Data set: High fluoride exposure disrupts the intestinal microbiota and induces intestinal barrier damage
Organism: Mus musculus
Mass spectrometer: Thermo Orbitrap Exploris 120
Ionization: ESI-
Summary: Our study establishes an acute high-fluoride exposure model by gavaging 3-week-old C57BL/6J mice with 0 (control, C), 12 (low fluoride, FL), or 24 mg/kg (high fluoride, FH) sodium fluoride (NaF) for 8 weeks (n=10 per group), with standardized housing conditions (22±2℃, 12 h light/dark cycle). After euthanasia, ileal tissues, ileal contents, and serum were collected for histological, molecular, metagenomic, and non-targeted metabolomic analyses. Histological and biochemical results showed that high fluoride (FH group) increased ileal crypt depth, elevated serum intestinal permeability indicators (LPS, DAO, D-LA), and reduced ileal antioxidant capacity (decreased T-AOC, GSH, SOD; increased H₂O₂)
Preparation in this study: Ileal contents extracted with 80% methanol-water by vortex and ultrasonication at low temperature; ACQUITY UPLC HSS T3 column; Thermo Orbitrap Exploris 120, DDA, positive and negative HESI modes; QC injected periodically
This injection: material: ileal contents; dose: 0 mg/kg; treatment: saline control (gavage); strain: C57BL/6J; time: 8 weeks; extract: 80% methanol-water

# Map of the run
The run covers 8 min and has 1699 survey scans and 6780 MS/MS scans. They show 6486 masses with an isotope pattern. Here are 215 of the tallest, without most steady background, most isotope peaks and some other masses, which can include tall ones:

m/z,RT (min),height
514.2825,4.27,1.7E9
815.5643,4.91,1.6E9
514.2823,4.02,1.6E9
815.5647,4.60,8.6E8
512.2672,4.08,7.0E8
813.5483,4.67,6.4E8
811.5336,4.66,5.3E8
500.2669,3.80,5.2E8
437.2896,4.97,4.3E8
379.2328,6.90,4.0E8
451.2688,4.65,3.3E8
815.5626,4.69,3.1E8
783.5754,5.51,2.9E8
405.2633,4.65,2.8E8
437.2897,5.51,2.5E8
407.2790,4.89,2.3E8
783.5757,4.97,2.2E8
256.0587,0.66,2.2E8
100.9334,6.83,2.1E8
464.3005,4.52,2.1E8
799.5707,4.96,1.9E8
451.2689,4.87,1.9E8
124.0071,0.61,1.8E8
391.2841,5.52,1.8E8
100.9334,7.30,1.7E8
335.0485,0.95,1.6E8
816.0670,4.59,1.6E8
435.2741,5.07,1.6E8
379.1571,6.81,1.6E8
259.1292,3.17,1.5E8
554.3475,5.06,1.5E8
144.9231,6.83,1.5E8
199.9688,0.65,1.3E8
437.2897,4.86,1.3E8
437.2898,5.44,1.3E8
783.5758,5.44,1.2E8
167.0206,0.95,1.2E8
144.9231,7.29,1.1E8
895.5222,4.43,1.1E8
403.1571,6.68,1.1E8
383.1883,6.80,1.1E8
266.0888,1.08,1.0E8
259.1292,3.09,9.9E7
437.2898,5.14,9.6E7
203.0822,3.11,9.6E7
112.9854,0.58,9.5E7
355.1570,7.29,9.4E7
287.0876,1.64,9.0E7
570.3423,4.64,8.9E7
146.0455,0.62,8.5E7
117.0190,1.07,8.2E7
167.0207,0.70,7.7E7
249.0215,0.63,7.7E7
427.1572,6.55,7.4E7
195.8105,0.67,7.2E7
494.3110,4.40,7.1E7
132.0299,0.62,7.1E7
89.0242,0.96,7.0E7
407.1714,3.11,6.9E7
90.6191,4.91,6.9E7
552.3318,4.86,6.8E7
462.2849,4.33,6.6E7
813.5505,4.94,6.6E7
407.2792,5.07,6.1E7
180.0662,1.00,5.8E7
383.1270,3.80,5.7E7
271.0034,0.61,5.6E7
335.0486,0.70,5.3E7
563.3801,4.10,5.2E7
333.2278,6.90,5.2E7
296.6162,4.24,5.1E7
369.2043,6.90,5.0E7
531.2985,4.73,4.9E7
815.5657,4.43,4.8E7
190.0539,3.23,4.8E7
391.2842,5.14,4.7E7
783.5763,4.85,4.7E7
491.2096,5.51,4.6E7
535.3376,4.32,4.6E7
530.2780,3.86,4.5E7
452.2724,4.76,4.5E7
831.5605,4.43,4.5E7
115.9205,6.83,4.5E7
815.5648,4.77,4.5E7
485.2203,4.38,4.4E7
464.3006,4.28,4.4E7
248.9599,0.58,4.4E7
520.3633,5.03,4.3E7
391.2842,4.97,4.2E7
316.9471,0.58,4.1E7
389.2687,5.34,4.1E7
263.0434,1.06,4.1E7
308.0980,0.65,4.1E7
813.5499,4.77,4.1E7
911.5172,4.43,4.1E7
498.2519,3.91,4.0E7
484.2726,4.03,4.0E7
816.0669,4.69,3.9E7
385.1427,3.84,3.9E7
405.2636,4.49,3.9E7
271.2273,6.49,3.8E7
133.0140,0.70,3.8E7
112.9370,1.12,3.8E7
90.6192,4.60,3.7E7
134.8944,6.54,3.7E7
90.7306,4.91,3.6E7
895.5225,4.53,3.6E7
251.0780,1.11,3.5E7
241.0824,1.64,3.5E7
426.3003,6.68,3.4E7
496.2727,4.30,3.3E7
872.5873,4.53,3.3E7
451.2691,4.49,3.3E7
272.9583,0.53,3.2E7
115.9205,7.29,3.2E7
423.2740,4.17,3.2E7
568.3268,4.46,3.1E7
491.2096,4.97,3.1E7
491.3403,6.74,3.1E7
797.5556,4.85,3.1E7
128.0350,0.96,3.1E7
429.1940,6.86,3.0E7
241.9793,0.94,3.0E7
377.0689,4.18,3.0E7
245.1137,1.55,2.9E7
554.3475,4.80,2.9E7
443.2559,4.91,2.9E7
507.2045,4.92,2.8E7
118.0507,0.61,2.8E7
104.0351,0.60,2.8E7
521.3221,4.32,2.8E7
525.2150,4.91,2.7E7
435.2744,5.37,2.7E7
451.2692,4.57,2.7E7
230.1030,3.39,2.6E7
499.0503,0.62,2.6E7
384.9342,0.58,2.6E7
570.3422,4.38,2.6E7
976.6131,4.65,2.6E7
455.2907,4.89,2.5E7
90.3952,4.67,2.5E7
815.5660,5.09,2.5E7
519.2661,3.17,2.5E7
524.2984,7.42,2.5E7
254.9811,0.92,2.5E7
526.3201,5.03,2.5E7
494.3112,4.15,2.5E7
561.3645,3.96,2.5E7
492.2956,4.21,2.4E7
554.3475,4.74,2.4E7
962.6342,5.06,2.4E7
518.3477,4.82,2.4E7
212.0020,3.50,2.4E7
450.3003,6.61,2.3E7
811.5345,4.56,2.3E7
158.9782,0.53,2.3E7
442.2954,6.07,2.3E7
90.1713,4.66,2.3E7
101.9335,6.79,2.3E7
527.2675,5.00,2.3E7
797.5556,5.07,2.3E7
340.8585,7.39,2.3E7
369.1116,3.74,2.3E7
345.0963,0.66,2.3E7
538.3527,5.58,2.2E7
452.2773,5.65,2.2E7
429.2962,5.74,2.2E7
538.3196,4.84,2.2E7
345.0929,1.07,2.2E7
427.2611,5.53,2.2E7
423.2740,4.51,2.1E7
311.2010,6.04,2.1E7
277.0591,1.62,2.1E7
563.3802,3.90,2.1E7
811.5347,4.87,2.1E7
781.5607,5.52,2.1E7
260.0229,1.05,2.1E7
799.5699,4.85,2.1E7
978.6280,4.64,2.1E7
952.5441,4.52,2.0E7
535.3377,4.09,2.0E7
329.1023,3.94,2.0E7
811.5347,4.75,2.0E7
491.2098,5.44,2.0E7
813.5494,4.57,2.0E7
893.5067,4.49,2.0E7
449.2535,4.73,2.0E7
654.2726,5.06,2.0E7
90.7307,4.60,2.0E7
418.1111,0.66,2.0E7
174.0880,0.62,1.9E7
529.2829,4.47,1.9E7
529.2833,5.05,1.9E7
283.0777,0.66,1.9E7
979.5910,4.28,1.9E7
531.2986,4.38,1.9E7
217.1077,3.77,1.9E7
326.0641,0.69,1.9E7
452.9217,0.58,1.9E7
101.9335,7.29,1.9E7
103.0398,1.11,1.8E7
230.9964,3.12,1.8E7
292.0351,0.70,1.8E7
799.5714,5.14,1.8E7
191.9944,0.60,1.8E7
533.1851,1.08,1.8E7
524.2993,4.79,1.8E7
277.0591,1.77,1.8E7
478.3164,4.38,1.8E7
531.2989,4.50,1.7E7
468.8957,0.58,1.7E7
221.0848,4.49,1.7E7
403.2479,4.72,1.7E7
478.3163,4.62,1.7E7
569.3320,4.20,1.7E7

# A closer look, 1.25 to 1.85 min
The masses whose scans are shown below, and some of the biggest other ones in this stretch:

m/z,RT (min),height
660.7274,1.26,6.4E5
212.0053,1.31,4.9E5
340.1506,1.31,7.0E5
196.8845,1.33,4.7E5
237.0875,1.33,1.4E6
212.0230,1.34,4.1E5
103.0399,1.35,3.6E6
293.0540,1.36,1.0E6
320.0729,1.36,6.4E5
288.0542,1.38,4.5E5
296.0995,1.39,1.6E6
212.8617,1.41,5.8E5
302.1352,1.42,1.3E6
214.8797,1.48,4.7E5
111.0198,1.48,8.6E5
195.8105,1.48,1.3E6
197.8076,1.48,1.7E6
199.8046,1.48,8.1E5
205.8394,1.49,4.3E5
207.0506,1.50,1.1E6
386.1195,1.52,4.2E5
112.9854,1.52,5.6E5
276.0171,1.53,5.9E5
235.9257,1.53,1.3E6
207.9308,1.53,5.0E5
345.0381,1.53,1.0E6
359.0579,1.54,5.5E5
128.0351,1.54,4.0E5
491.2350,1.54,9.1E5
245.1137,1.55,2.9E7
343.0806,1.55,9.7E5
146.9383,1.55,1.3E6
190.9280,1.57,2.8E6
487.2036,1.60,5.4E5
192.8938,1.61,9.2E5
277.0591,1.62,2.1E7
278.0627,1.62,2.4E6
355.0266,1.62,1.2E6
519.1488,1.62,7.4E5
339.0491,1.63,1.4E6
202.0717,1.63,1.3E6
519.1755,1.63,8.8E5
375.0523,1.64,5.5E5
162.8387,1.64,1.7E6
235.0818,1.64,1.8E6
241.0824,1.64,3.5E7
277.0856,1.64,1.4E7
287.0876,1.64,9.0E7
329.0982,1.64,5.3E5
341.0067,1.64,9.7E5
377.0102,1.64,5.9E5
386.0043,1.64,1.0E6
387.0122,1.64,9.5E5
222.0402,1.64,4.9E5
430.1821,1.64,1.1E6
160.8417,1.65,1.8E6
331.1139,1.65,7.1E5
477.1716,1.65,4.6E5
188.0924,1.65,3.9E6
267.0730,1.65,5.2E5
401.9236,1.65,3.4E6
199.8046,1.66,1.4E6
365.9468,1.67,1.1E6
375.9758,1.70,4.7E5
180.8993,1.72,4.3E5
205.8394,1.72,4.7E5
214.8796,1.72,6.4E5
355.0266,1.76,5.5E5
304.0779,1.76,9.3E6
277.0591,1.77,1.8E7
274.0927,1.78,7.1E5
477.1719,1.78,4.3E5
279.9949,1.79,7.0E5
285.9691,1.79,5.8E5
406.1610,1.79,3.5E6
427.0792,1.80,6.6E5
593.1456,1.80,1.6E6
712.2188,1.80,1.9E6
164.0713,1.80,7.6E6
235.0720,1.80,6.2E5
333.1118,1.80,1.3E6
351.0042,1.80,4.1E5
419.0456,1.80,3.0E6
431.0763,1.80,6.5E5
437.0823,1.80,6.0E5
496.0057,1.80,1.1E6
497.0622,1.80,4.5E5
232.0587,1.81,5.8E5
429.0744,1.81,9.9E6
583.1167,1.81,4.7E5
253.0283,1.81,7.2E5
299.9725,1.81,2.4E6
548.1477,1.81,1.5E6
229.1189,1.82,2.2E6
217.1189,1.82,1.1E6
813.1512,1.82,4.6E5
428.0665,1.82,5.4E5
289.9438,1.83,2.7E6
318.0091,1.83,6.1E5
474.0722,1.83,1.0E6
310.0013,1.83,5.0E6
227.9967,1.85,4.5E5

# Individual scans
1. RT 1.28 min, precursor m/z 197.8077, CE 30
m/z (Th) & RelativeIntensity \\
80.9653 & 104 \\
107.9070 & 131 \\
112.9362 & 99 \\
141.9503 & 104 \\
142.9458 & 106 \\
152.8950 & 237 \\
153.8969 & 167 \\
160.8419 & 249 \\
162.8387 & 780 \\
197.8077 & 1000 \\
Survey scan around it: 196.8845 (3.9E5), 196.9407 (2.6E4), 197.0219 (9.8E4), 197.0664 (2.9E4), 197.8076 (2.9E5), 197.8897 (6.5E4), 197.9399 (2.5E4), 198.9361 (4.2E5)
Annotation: Likely inorganic or metal-containing ion. This scan alone may not settle the call. The spectrum may be mixed.

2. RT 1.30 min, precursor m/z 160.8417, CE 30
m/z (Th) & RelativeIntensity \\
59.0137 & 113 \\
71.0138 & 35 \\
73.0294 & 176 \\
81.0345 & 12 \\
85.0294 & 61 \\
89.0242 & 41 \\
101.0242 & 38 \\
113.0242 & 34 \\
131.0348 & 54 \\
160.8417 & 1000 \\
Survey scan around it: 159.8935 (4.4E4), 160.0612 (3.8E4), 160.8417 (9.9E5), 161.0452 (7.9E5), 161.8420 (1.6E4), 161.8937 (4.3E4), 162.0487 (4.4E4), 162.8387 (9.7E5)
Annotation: Not annotated.

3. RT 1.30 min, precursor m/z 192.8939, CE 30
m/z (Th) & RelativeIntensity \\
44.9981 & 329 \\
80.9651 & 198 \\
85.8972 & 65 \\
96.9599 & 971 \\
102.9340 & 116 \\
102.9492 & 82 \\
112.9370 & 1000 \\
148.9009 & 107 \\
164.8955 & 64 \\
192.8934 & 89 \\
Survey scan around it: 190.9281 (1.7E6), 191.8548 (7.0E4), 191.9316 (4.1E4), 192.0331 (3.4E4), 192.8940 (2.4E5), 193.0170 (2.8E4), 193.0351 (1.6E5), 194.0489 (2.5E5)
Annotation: Likely inorganic or metal-containing ion. The spectrum may be mixed.

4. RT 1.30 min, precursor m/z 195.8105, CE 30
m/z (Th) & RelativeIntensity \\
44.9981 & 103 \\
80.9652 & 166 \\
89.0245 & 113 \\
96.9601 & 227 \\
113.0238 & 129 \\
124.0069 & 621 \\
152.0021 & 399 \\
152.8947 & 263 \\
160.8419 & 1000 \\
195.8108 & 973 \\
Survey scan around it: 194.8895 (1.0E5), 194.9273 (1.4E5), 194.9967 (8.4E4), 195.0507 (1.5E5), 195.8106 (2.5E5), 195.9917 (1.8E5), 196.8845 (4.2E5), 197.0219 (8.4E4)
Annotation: Likely inorganic or metal-containing ion. This scan alone may not settle the call. The spectrum may be mixed.

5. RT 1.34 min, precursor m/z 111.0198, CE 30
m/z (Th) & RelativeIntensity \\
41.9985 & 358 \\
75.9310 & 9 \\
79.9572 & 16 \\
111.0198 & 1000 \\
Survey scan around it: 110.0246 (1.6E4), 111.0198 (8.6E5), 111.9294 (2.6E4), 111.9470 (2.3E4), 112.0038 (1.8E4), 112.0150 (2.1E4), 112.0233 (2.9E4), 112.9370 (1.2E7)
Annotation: C4H3N2O2-; most likely C4H4N2O2 as [M-H]-. No structure assigned.
Annotated peaks: m/z 111.0198 precursor; m/z 41.9985 CNO-
Possible structures for C4H4N2O2 [M-H]- (probability): 41% Uracil, O=c1cc[nH]c(=O)[nH]1; 59% not listed

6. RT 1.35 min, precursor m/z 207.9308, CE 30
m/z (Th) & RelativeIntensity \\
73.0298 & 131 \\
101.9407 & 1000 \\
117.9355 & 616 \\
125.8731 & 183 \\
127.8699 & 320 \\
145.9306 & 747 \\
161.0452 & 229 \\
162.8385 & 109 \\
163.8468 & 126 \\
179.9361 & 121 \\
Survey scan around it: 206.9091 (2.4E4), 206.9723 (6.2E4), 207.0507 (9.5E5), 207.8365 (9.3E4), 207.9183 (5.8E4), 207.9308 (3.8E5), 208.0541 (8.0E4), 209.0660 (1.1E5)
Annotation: Likely inorganic or metal-containing ion.

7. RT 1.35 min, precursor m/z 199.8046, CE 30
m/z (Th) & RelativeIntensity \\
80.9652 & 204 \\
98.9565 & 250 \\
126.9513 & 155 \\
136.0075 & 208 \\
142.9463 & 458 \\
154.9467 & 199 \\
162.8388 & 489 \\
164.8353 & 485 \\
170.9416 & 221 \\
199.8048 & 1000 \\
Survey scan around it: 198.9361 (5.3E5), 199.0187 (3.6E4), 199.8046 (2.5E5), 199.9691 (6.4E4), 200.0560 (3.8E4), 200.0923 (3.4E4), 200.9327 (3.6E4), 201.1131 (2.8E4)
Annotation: Likely inorganic or metal-containing ion. The spectrum may be mixed.

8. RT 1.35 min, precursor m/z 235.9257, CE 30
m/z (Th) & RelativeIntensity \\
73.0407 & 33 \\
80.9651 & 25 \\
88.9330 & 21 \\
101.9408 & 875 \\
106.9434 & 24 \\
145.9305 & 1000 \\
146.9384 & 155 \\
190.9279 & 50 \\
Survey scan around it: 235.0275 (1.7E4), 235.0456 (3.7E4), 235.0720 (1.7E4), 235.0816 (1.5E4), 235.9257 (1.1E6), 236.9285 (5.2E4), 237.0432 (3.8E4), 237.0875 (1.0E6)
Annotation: Likely inorganic or metal-containing ion.

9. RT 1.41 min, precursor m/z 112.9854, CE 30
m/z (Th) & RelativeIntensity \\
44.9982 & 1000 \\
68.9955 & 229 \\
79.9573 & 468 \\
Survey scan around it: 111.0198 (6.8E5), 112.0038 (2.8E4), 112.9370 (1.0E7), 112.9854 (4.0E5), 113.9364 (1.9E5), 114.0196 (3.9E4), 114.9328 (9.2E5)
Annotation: Tentative composition C2F3O2-. The spectrum may be mixed.

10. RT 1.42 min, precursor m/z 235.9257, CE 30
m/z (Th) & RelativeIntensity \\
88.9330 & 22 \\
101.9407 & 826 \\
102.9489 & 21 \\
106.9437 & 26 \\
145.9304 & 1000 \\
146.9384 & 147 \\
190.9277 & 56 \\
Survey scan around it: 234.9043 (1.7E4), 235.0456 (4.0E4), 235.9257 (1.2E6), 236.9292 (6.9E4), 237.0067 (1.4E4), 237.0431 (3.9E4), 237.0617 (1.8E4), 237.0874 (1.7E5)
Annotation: Likely inorganic or metal-containing ion.

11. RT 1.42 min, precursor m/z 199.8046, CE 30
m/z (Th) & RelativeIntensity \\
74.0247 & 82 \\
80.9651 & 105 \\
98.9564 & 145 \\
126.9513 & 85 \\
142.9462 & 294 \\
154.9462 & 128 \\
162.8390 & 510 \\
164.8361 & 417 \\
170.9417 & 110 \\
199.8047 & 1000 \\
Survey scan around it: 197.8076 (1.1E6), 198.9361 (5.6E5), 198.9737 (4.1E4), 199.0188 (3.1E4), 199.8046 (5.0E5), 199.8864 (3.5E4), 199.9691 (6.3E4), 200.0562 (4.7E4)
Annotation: Likely inorganic or metal-containing ion.

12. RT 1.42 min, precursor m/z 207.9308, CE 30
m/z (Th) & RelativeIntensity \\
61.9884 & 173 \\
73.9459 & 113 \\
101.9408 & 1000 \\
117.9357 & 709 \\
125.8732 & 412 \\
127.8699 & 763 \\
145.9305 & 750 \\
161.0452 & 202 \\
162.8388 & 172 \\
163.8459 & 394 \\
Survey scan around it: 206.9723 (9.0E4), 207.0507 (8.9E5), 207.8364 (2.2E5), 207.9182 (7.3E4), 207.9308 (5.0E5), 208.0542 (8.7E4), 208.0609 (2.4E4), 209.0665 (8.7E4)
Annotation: Likely inorganic or metal-containing ion.

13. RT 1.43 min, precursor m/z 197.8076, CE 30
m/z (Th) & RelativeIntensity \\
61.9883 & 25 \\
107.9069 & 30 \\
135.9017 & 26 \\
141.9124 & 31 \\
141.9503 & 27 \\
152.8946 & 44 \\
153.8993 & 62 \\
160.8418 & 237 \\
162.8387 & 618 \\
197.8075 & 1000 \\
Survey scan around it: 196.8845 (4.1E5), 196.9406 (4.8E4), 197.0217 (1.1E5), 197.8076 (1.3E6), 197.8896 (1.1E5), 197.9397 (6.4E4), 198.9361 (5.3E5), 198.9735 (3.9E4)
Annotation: Likely inorganic or metal-containing ion.

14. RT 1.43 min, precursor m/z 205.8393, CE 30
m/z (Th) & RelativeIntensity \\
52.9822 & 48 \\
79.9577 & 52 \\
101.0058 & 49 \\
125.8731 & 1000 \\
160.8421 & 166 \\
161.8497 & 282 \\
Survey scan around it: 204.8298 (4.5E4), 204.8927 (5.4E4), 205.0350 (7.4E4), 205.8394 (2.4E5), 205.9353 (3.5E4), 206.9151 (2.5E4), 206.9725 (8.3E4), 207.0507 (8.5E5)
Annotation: Likely inorganic or metal-containing ion.

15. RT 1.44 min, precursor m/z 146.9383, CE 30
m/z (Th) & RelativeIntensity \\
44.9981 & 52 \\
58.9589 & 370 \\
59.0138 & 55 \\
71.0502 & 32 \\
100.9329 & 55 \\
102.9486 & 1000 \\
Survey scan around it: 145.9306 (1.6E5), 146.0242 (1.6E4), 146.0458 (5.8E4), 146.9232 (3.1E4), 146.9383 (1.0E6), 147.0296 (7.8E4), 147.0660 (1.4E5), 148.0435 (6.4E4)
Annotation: Probably not a sample metabolite as such: iron adduct ion, FeC2H3O4-.

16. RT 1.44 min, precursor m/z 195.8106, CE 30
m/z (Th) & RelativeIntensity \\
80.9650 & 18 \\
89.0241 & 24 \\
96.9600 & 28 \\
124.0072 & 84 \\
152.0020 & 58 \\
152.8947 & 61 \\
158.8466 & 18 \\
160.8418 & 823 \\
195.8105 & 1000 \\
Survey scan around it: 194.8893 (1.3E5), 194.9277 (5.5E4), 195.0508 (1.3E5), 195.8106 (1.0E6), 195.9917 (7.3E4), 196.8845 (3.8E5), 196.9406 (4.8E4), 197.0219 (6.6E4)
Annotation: Likely inorganic or metal-containing ion. This scan alone may not settle the call.

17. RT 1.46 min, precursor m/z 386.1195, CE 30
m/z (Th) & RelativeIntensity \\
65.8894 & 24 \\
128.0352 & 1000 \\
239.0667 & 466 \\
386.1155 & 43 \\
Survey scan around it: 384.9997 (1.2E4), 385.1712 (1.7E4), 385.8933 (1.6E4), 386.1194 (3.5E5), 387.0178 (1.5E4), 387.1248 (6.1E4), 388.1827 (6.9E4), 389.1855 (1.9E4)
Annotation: Tentative composition C15H20N3O9-.
Annotated peaks: m/z 386.1155 precursor; m/z 239.0667 C10H11N2O5-; m/z 128.0352 C5H6NO3-

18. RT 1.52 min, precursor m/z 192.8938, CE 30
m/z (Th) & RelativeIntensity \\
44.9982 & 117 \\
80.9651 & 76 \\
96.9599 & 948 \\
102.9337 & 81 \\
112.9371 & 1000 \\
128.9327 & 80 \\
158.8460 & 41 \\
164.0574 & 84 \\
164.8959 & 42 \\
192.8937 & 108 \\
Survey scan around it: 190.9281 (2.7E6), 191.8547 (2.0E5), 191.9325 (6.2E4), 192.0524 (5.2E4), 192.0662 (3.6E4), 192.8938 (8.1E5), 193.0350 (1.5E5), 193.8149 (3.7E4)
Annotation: Likely inorganic or metal-containing ion.

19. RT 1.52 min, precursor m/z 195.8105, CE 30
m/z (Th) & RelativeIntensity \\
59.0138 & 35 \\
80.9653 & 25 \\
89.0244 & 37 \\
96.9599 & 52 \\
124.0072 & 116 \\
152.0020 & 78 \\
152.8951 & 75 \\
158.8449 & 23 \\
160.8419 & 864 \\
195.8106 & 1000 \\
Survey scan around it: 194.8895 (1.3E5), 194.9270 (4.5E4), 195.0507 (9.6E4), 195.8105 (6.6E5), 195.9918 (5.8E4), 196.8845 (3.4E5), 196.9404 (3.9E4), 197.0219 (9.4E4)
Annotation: Likely inorganic or metal-containing ion. This scan alone may not settle the call.

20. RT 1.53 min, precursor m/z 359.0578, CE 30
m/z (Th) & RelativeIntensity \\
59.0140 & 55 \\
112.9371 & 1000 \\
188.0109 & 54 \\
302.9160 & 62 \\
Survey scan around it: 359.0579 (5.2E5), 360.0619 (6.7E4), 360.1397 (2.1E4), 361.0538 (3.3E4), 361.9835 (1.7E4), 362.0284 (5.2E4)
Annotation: Likely inorganic or metal-containing ion.

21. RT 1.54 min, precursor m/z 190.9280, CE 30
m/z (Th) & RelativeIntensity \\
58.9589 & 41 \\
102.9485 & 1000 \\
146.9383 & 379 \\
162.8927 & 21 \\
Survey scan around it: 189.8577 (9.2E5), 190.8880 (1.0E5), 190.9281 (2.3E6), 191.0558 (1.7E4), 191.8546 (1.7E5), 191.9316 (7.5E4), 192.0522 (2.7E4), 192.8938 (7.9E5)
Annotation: Likely inorganic or metal-containing ion.

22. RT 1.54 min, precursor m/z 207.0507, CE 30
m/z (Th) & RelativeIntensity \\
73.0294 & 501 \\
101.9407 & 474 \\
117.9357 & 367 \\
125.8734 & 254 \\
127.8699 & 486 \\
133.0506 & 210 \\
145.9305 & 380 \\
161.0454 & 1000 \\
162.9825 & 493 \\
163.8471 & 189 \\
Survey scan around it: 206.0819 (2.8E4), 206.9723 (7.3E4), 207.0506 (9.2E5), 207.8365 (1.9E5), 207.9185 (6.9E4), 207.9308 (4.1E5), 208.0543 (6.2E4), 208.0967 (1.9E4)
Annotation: Ion formula C7H11O7-; adduct and structure open. Some main peaks are unassigned, so the spectrum may be mixed.

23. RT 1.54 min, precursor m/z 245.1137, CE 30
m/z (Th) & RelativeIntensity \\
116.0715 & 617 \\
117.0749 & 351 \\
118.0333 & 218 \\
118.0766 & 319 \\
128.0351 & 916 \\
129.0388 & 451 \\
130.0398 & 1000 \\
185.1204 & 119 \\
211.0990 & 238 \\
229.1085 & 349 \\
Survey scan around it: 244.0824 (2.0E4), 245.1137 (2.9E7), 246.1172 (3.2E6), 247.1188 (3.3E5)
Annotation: Ion formula C10H17N2O5-; adduct and structure open. This scan alone may not settle the call.

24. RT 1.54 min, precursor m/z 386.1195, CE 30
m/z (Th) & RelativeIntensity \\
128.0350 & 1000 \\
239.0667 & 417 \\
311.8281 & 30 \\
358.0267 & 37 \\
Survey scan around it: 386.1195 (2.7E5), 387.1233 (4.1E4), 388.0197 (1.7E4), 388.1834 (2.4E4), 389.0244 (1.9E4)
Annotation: Tentative composition C15H20N3O9-.
Annotated peaks: m/z 239.0667 C10H11N2O5-; m/z 128.0350 C5H6NO3-

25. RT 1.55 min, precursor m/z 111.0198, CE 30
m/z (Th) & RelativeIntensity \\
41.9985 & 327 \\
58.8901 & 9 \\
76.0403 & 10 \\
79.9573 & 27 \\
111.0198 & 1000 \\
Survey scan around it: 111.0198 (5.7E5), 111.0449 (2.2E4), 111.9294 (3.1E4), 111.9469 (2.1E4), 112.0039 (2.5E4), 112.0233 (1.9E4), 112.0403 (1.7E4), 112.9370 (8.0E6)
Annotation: C4H3N2O2-; most likely C4H4N2O2 as [M-H]-. No structure assigned.
Annotated peaks: m/z 111.0198 precursor; m/z 41.9985 CNO-
Possible structures for C4H4N2O2 [M-H]- (probability): 36% Uracil, O=c1cc[nH]c(=O)[nH]1; 64% not listed

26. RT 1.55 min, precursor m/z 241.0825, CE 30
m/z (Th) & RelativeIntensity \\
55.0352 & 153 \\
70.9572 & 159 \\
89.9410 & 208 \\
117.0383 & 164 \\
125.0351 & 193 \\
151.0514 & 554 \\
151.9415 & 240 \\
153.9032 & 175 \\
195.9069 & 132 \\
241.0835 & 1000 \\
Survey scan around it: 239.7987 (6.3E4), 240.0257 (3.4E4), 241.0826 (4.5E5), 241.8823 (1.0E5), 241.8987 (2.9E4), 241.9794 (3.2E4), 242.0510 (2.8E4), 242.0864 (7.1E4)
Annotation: [M-H]- of C10H14N2O5; best candidate, uncertain: Thymidine, Cc1cn(C2CC(O)C(CO)O2)c(=O)[nH]c1=O.

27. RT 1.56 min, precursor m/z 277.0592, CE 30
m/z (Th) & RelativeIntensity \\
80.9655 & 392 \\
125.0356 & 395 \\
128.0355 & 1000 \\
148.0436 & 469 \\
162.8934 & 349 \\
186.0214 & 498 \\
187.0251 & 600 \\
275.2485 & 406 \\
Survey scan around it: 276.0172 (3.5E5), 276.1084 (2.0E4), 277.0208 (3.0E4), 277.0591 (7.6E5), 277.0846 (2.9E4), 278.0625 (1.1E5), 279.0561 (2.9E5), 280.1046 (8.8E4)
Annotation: Appears at about the same time as scan 26, and the two masses fit one molecule, C10H14N2O5, as [M-H]- there and [M+Cl]- here. The ion is then C10H14ClN2O5-.

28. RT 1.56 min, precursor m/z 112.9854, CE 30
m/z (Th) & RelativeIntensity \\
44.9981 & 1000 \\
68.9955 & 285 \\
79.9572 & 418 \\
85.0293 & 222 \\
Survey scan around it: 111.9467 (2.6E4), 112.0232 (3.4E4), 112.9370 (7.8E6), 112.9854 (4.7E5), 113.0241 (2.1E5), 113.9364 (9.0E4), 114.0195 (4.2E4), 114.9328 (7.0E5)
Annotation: Tentative composition C2F3O2-. The spectrum may be mixed.

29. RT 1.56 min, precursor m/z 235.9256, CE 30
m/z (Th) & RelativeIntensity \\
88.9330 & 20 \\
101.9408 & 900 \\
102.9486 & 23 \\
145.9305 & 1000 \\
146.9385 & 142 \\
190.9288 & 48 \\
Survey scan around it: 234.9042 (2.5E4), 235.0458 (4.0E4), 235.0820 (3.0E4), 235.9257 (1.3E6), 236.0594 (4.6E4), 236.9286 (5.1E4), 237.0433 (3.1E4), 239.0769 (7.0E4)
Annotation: Likely inorganic or metal-containing ion.

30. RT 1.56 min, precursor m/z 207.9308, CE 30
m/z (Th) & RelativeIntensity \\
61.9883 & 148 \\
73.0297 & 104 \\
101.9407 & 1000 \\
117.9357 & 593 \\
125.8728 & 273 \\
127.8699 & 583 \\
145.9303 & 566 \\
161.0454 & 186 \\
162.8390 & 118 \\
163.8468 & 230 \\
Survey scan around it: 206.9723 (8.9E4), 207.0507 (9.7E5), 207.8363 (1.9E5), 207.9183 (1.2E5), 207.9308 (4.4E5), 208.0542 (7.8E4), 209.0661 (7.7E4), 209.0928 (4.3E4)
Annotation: Likely inorganic or metal-containing ion.

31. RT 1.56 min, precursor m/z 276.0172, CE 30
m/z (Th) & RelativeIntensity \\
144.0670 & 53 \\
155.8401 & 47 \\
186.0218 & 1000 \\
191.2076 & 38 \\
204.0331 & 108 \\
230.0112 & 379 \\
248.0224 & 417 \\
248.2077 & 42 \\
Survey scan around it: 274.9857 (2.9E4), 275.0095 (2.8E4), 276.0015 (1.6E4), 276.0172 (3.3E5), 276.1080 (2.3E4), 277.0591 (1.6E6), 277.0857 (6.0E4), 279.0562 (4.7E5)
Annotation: Tentative composition C9H10NO7S-.
Annotated peaks: m/z 248.0224 C8H10NO6S-; m/z 204.0331 C7H10NO4S-; m/z 186.0218 C7H8NO3S-; m/z 144.0670 C6H10NO3-

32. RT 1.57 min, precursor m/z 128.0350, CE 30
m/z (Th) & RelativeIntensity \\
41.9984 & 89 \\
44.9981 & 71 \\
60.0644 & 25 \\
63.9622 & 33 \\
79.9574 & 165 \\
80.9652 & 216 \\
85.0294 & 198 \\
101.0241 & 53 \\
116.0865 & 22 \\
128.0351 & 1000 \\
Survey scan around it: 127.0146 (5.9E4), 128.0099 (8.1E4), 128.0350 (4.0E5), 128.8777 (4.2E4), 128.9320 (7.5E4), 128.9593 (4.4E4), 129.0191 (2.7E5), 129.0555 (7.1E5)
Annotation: Ion formula C5H6NO3-; adduct and structure open. This scan alone may not settle the call.

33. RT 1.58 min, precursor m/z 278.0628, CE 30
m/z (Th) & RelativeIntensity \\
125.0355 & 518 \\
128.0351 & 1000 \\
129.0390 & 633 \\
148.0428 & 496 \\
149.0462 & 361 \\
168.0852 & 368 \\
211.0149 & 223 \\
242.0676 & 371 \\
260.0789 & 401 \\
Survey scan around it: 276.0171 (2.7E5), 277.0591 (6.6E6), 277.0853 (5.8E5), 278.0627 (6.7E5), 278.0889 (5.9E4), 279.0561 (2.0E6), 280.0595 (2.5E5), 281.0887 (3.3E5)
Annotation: Tentative composition C10H14ClN2O5-. The selected precursor is its M+1 isotope peak.

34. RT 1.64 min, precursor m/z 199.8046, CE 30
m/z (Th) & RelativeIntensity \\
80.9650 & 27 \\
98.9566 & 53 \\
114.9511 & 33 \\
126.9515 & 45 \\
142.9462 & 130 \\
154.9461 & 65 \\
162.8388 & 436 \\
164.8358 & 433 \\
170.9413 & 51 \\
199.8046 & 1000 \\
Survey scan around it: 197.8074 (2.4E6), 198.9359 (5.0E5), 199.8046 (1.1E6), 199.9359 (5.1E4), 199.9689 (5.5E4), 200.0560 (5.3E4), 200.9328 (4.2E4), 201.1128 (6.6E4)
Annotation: Likely inorganic or metal-containing ion.

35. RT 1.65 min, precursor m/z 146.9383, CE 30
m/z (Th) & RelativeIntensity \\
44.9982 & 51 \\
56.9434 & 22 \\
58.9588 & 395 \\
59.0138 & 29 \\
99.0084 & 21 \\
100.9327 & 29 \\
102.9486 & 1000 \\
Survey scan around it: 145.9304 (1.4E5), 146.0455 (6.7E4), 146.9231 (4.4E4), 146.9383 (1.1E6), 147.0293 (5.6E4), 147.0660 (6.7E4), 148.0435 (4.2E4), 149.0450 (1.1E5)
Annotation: Probably not a sample metabolite as such: iron adduct ion, FeC2H3O4-.

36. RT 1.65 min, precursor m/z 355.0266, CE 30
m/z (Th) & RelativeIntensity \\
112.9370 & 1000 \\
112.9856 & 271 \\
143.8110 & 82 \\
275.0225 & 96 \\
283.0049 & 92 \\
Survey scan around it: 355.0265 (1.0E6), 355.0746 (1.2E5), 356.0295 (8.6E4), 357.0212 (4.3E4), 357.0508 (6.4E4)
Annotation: Likely inorganic or metal-containing ion.

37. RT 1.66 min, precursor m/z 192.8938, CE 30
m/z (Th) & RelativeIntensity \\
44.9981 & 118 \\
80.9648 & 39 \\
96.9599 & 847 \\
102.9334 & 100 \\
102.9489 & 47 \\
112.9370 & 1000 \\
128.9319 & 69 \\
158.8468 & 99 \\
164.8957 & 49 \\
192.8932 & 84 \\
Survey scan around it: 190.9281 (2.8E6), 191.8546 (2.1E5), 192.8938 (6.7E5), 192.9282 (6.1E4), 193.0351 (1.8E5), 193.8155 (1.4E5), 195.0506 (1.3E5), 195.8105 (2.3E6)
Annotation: Likely inorganic or metal-containing ion.

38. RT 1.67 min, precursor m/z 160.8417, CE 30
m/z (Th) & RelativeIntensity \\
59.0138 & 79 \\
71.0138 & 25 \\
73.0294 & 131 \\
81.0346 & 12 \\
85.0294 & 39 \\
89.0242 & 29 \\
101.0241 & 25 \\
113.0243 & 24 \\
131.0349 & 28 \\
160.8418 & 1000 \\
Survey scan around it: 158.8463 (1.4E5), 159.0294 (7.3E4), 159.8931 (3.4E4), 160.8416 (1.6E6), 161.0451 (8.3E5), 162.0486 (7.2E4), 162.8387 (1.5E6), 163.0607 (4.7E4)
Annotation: No annotation.

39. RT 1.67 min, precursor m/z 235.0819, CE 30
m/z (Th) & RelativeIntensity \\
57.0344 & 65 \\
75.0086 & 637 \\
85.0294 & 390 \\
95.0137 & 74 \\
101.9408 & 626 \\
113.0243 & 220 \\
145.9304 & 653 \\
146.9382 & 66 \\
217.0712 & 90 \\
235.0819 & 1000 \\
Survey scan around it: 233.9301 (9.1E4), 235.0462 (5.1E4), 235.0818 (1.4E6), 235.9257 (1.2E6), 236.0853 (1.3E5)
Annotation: C9H15O7-; most likely C9H16O7 as [M-H]-. No structure assigned. Class: Organooxygen compounds.
Annotated peaks: m/z 235.0819 precursor; m/z 217.0712 C9H13O6-; m/z 113.0243 C5H5O3-; m/z 95.0137 C5H3O2-; m/z 85.0294 C4H5O2-; m/z 75.0086 C2H3O3-; m/z 57.0344 C3H5O-

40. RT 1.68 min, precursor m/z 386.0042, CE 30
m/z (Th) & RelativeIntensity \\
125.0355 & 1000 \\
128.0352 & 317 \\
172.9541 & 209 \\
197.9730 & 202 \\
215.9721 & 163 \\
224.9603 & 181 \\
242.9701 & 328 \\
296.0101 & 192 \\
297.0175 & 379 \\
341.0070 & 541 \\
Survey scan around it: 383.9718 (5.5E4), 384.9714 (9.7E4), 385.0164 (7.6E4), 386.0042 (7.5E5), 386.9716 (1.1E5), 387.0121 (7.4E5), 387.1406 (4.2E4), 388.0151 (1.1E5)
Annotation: No annotation.

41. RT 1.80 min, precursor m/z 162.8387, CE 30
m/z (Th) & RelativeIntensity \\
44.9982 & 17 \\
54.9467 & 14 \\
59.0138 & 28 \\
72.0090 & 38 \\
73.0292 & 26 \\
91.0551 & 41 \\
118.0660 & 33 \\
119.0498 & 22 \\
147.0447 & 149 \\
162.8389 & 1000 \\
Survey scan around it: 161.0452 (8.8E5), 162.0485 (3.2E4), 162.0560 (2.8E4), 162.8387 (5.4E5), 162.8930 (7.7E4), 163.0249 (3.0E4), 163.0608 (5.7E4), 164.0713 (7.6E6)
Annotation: Unassigned.

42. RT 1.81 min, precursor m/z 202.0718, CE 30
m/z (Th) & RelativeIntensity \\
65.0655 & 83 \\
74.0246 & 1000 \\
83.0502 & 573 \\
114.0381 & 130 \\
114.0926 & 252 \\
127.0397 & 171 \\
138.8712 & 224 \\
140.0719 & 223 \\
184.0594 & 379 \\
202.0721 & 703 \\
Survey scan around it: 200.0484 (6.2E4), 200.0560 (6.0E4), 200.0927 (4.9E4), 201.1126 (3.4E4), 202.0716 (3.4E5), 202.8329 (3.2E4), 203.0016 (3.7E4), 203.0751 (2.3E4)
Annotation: [M-H]- of C8H13NO5, probably Adipoylglycine, O=C(O)CCCCC(=O)NCC(=O)O. Class: Carboxylic acids and derivatives.
Annotated peaks: m/z 202.0721 precursor; m/z 140.0719 C7H10NO2-; m/z 127.0397 C6H7O3- from *C(=O)CCCCC(=O)O; m/z 114.0926 C6H12NO-; m/z 83.0502 C5H7O-; m/z 74.0246 C2H4NO2- glycinate
Possible structures for C8H13NO5 [M-H]- (probability): 76% Adipoylglycine, O=C(O)CCCCC(=O)NCC(=O)O; 24% not listed

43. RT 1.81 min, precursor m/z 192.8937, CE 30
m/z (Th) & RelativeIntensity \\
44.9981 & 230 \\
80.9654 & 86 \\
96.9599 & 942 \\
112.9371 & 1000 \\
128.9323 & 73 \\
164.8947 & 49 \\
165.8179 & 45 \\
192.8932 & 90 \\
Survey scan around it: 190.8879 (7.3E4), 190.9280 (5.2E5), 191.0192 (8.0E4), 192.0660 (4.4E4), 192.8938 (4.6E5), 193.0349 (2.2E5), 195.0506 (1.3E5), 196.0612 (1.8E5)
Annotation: Likely inorganic or metal-containing ion.

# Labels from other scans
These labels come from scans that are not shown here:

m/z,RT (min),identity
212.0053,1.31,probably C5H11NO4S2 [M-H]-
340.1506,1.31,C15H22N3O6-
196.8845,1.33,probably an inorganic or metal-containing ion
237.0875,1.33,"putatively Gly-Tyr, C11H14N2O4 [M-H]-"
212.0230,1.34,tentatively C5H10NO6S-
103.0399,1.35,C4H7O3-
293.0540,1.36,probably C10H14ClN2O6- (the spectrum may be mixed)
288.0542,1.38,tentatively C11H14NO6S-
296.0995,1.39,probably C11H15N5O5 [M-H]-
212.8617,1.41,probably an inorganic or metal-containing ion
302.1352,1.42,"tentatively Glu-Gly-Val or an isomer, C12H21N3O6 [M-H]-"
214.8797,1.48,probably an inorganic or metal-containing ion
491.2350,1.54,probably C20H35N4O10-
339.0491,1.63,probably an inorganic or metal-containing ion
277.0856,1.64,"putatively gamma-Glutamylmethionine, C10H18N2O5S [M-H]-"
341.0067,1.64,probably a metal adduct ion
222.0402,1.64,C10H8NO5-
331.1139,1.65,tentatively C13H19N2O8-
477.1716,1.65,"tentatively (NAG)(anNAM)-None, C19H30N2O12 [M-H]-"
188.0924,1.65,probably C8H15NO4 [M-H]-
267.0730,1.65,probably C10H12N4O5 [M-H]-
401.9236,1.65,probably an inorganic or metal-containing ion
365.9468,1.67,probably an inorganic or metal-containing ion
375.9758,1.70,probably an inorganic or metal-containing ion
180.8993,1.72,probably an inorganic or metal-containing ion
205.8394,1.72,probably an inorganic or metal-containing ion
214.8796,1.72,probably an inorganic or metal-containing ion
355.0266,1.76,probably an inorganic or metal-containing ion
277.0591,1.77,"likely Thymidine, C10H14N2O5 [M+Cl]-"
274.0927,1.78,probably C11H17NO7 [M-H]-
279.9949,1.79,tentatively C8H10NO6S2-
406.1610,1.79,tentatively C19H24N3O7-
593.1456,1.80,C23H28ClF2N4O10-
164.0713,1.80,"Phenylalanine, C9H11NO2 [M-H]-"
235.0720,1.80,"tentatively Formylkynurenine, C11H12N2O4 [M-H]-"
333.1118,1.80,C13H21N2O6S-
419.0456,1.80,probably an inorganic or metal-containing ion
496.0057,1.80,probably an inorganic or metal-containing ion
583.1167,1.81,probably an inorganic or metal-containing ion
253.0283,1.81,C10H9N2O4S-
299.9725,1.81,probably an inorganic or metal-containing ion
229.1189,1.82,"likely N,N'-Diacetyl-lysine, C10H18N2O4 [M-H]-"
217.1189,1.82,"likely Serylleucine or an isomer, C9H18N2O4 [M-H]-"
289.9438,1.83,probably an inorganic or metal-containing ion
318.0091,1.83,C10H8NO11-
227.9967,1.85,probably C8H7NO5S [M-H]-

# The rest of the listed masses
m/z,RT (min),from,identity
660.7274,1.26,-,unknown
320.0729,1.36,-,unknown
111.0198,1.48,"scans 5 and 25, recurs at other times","probably C4H4N2O2 [M-H]- (perhaps background, or a peak's tail)"
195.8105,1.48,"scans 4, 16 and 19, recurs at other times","probably an inorganic or metal-containing ion (perhaps background, or a peak's tail)"
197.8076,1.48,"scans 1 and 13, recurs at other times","probably an inorganic or metal-containing ion (perhaps background, or a peak's tail)"
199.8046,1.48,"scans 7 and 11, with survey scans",probably an isotope peak of 197.8076
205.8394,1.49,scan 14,probably an inorganic or metal-containing ion
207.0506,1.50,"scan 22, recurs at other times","probably C7H11O7- (the spectrum may be mixed) (perhaps background, or a peak's tail)"
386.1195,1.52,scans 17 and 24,tentatively C15H20N3O9-
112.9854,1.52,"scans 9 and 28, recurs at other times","tentatively C2F3O2- (the spectrum may be mixed) (perhaps background, or a peak's tail)"
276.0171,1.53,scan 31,tentatively C9H10NO7S-
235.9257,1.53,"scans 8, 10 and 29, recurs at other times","probably an inorganic or metal-containing ion (perhaps background, or a peak's tail)"
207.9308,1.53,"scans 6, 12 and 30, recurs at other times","probably an inorganic or metal-containing ion (perhaps background, or a peak's tail)"
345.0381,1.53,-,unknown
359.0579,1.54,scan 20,probably an inorganic or metal-containing ion
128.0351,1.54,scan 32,probably C5H6NO3-
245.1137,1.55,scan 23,probably C10H17N2O5-
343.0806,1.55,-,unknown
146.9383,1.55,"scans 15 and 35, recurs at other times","probably an iron adduct ion (perhaps background, or a peak's tail)"
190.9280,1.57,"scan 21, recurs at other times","probably an inorganic or metal-containing ion (perhaps background, or a peak's tail)"
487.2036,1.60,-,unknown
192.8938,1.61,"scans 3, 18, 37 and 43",probably an inorganic or metal-containing ion
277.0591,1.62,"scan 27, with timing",probably [M+Cl]- of the molecule that gives 241.0824 (tentatively Thymidine)
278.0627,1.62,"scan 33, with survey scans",probably an isotope peak of 277.0591
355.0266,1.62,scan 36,probably an inorganic or metal-containing ion
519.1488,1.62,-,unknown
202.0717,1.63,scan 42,"likely Adipoylglycine, C8H13NO5 [M-H]-"
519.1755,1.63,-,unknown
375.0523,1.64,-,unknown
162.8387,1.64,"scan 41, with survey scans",probably an isotope peak of 160.8417
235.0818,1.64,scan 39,probably C9H16O7 [M-H]-
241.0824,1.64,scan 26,"tentatively Thymidine, C10H14N2O5 [M-H]-"
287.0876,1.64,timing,probably [M+HCOO]- of the molecule that gives 241.0824 (tentatively Thymidine)
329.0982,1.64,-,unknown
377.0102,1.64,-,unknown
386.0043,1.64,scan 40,unknown
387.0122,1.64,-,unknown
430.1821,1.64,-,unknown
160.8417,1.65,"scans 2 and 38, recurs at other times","unknown (perhaps background, or a peak's tail)"
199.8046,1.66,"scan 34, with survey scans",probably an isotope peak of 197.8075
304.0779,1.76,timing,probably [M+NO3]- of the molecule that gives 277.0591 (likely Thymidine)
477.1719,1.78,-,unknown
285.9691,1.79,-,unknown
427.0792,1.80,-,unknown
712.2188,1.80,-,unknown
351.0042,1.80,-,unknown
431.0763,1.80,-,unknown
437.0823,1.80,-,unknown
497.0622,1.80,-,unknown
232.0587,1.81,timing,probably [M-H+HCOONa]- of the molecule that gives 164.0713 (Phenylalanine)
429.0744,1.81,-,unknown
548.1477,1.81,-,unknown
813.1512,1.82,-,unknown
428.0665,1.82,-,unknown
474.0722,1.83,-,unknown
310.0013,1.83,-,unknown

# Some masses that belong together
- At 1.64 min, 3 masses probably come from one molecule, tentatively Thymidine (C10H14N2O5): 241.0824 [M-H]-, 287.0876 [M+HCOO]- and 277.0591 [M+Cl]-.
- At 1.77 min, 2 masses probably come from one molecule, likely Thymidine (C10H14N2O5): 277.0591 [M+Cl]- and 304.0779 [M+NO3]-.
- At 1.80 min, 2 masses probably come from one molecule, Phenylalanine (C9H11NO2): 164.0713 [M-H]- and 232.0587 [M-H+HCOONa]-.